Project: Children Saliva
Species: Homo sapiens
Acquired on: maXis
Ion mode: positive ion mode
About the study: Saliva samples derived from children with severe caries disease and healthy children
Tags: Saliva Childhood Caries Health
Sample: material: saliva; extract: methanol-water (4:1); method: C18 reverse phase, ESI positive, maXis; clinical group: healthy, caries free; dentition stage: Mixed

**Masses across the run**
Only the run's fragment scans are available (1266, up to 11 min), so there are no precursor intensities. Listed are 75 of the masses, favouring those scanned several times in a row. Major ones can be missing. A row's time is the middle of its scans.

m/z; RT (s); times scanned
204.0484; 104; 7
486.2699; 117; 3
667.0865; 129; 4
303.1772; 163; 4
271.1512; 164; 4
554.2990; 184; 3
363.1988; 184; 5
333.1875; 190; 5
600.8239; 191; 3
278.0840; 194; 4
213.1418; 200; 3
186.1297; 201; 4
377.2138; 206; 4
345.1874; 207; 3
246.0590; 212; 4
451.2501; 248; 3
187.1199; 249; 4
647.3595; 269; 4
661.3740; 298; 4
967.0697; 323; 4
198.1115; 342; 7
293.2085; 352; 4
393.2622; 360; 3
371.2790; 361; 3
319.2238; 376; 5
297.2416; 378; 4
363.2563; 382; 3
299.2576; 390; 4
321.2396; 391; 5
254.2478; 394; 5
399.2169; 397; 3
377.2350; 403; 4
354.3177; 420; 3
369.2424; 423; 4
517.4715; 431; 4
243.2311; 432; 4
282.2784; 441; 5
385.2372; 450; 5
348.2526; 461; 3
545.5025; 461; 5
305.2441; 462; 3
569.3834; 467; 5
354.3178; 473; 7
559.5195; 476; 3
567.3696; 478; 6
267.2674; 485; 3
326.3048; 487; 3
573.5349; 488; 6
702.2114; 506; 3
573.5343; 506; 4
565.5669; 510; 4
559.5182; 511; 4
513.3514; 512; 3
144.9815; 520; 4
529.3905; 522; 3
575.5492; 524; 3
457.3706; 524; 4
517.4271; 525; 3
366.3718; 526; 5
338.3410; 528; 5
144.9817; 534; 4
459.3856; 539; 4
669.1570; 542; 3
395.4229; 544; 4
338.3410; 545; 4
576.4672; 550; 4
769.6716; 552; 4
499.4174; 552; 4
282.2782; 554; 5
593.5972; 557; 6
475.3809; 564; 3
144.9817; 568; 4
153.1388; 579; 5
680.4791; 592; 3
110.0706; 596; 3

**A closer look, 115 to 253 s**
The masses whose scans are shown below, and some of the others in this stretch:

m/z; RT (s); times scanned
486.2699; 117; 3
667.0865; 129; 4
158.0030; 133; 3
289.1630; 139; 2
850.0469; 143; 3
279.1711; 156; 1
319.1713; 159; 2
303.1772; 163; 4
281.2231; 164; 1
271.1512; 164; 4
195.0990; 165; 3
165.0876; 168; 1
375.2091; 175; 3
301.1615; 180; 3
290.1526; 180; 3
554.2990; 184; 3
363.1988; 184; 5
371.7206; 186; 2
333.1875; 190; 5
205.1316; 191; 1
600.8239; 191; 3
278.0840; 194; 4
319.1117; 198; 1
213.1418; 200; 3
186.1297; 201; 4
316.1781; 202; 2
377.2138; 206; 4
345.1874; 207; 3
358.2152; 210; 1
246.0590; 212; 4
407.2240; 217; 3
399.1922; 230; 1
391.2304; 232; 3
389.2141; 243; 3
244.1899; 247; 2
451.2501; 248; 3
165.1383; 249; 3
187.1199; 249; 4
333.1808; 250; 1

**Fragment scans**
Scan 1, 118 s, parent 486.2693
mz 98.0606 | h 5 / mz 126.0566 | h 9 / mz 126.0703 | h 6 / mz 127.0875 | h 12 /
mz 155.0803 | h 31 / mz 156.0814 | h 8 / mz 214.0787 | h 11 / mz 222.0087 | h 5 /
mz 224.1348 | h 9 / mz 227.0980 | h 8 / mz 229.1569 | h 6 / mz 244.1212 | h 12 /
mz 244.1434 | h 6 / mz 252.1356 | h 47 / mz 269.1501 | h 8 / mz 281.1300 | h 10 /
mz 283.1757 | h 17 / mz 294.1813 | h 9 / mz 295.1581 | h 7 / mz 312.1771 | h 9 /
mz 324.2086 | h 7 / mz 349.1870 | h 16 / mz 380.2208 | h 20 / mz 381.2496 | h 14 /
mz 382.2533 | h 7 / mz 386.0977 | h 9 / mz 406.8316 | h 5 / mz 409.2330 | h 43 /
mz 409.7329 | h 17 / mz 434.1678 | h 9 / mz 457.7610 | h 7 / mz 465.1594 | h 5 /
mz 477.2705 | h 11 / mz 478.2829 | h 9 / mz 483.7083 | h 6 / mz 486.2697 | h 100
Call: Small ions: 127.0875 C6H11N2O+, 98.0606 C5H8NO+. No formula scored well. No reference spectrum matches.

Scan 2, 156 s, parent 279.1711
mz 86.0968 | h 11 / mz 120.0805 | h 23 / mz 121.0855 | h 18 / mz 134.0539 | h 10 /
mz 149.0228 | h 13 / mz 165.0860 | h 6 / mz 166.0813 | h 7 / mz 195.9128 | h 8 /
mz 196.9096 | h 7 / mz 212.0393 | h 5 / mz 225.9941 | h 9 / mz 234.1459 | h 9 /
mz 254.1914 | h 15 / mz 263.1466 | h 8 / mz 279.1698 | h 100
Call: [M+H]+ of C15H22N2O3; probably H-Leu-Phe-OH, CC(C)CC(N)C(=O)NC(Cc1ccccc1)C(=O)O or a near isomer.

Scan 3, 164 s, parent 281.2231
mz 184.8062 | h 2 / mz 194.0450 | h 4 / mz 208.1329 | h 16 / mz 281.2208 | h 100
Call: Ion C16H29N2O2+, likely [M+H]+ of C16H28N2O2; structure open. Estimated probability 0.91.
Peak formulas, by exact mass:
  m/z 208.1329 C12H18NO2+
  m/z 281.2208 precursor

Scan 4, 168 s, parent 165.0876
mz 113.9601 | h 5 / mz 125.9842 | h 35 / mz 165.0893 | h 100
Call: Best ion formula, uncertain: C8H14NaO2+. Possibly formed in the source.

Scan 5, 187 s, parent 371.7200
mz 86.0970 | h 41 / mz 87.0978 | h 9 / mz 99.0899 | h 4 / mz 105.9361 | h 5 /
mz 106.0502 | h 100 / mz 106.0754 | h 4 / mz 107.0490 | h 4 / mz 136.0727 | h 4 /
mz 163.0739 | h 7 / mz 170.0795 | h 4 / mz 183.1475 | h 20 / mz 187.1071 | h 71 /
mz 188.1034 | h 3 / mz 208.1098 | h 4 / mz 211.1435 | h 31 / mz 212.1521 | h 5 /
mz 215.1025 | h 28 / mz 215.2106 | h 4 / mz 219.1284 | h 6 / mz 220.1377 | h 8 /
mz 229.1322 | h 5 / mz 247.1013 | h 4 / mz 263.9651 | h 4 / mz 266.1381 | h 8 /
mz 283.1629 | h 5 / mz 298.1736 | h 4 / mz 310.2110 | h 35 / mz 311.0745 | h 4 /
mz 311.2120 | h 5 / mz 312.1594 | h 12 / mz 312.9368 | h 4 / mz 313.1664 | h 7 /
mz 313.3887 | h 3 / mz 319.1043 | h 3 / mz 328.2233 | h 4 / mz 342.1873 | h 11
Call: Small ions: 106.0502 C3H8NO3+, 86.0970 C5H12N+. No formula scored well. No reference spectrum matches.

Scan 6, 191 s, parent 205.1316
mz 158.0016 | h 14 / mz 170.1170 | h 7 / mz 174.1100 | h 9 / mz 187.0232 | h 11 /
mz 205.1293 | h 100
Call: Ion formula C10H18N2NaO+; adduct and structure open. This ion alone may not settle the call.

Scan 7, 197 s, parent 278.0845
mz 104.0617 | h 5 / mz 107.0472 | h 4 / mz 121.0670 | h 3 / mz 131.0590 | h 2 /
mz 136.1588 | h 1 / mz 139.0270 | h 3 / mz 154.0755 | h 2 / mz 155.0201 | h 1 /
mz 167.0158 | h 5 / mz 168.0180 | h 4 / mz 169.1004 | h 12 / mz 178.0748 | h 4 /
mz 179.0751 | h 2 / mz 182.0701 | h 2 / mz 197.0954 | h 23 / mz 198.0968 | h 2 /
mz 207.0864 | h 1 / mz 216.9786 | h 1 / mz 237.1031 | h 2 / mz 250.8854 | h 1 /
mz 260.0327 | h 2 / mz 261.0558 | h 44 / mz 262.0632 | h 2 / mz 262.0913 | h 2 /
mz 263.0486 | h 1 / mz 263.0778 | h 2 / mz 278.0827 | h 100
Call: Best ion formula, uncertain: C14H16NO3S+. Estimated probability 0.84.
Peak formulas, by exact mass:
  m/z 104.0617 C8H8+•
  m/z 167.0158 C8H7O2S+
  m/z 169.1004 C13H13+
  m/z 197.0954 C14H13O+
  m/z 278.0827 precursor

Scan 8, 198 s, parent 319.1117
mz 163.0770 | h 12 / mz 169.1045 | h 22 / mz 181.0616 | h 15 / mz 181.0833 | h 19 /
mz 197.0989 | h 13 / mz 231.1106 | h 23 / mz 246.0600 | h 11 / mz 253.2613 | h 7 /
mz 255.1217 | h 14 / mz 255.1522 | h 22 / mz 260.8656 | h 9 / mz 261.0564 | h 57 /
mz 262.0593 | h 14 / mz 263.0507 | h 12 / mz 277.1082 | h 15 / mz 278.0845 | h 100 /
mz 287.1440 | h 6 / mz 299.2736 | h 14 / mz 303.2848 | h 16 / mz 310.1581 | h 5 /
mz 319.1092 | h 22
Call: Best ion formula, uncertain: C16H19N2O3S+. This ion alone may not settle the call.

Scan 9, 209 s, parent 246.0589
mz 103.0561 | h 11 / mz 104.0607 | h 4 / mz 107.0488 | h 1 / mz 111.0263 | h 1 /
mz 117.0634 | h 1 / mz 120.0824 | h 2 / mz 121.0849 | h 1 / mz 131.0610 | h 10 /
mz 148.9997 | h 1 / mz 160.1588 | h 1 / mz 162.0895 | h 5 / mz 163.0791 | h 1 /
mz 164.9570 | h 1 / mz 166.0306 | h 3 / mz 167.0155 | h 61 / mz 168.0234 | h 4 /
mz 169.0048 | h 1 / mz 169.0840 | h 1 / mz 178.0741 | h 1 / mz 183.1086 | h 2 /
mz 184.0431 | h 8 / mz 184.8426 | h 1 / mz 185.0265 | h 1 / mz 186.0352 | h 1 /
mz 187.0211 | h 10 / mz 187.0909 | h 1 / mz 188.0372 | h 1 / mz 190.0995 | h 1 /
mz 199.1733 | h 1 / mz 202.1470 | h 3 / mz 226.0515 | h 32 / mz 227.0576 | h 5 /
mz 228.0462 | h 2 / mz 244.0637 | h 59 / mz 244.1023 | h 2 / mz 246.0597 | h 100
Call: [M+H]+ of C10H12FNO3S, probably 4-(2-acetamidoethyl)benzenesulfonyl fluoride, CC(=O)NCCc1ccc(S(=O)(=O)F)cc1. Estimated probability 0.71. Class: Benzene and substituted derivatives.
Possible structures for C10H12FNO3S [M+H]+ (probability):
  4-(2-acetamidoethyl)benzenesulfonyl fluoride, CC(=O)NCCc1ccc(S(=O)(=O)F)cc1 71%
  none of these 29%
Peak formulas, by exact mass:
  m/z 103.0561 C5H8FO+
  m/z 166.0306 C8H5FNO2+
  m/z 167.0155 C8H7O2S+
  m/z 187.0211 C8H8FO2S+ from *CCc1ccc(S(=O)(=O)F)cc1
  m/z 226.0515 C10H12NO3S+
  m/z 246.0597 precursor

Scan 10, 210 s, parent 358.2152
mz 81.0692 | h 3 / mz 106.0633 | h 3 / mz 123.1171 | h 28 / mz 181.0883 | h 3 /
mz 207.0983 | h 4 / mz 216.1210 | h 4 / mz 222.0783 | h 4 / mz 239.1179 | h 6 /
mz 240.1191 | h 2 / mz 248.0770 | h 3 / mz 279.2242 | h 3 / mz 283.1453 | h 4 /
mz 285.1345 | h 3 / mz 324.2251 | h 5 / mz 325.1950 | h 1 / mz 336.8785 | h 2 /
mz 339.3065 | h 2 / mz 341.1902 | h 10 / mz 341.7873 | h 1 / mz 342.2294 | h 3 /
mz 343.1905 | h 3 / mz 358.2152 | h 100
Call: Losses from the precursor: H2S to 324.2251. Small ions: 123.1171 C9H15+, 81.0692 C6H9+. Formula candidates: C17H32N3O3S+, score 0.43. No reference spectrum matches.

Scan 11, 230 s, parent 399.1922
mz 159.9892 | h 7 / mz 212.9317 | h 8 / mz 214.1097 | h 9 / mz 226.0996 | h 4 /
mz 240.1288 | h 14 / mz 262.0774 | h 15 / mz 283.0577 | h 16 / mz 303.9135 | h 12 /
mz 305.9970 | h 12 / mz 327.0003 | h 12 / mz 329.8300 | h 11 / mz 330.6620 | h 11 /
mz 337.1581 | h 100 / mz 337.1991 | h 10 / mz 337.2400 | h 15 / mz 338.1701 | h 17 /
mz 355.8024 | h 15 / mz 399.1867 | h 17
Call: Ion C22H27N2O5+, likely [M+H]+ of C22H26N2O5; structure open. Some main peaks are unassigned, so the spectrum may be mixed.

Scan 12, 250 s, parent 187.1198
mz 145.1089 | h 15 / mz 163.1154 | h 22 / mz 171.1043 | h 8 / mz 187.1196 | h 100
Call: Best ion formula, uncertain: C10H16N2Na+. This ion alone may not settle the call.

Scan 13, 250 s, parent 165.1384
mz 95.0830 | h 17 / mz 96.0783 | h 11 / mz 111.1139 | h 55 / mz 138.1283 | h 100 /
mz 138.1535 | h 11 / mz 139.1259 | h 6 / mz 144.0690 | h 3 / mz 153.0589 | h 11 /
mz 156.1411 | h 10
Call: Ion formula C10H17N2+; adduct and structure open. This scan alone may not settle the call.

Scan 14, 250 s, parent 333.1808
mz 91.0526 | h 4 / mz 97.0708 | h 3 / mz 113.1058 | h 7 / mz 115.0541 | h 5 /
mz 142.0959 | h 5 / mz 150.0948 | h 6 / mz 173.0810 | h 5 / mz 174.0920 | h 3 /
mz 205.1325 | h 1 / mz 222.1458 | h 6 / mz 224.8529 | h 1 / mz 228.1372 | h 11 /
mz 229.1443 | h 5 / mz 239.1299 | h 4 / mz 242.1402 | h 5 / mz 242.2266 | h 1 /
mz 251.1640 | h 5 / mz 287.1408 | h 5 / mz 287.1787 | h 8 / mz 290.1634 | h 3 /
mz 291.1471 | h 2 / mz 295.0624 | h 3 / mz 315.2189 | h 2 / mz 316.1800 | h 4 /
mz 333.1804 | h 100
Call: Best ion formula, uncertain: C18H25N2O4+. Estimated probability 0.64.
Peak formulas, by exact mass:
  m/z 115.0541 C9H7+
  m/z 173.0810 C8H13O4+
  m/z 174.0920 C11H12NO+
  m/z 205.1325 C12H17N2O+
  m/z 228.1372 C15H18NO+
  m/z 229.1443 C12H21O4+
  m/z 239.1299 C16H17NO+•
  m/z 242.1402 C12H20NO4+
  m/z 251.1640 C15H23O3+
  m/z 287.1408 C16H19N2O3+
  m/z 290.1634 C16H22N2O3+•
  m/z 291.1471 C16H21NO4+•
  m/z 316.1800 C18H24N2O3+•
  m/z 333.1804 precursor

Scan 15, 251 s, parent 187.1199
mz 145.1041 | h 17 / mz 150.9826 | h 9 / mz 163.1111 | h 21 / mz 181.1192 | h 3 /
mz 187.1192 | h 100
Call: Best ion formula, uncertain: C10H16N2Na+. This ion alone may not settle the call.

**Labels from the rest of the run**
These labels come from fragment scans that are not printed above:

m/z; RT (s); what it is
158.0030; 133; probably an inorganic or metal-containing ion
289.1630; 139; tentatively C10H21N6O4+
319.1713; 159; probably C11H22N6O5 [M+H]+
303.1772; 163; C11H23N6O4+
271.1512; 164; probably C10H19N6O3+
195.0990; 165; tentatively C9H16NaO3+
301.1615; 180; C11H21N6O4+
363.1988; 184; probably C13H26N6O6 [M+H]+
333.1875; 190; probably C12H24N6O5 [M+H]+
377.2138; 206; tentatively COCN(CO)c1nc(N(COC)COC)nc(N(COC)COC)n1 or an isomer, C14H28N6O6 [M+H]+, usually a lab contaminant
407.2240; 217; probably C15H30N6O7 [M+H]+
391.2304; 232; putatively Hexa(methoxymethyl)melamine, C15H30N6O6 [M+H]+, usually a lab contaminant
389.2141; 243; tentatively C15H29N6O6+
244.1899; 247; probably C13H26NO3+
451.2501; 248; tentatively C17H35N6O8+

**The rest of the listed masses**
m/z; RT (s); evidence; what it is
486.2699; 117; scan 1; unlabelled
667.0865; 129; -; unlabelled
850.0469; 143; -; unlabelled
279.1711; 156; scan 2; likely H-Leu-Phe-OH or an isomer, C15H22N2O3 [M+H]+
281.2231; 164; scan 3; probably C16H28N2O2 [M+H]+
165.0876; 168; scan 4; tentatively C8H14NaO2+
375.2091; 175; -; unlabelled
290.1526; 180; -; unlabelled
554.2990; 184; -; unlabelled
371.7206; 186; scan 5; unlabelled
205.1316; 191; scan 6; probably C10H18N2NaO+
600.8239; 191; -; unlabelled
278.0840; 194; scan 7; tentatively C14H16NO3S+
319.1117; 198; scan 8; tentatively C16H19N2O3S+
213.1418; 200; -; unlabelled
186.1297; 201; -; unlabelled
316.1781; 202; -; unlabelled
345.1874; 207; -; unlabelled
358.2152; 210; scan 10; unlabelled
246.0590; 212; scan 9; likely 4-(2-acetamidoethyl)benzenesulfonyl fluoride, C10H12FNO3S [M+H]+
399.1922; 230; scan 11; probably C22H26N2O5 [M+H]+ (the spectrum may be mixed)
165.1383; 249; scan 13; probably C10H17N2+
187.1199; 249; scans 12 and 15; tentatively C10H16N2Na+
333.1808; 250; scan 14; tentatively C18H25N2O4+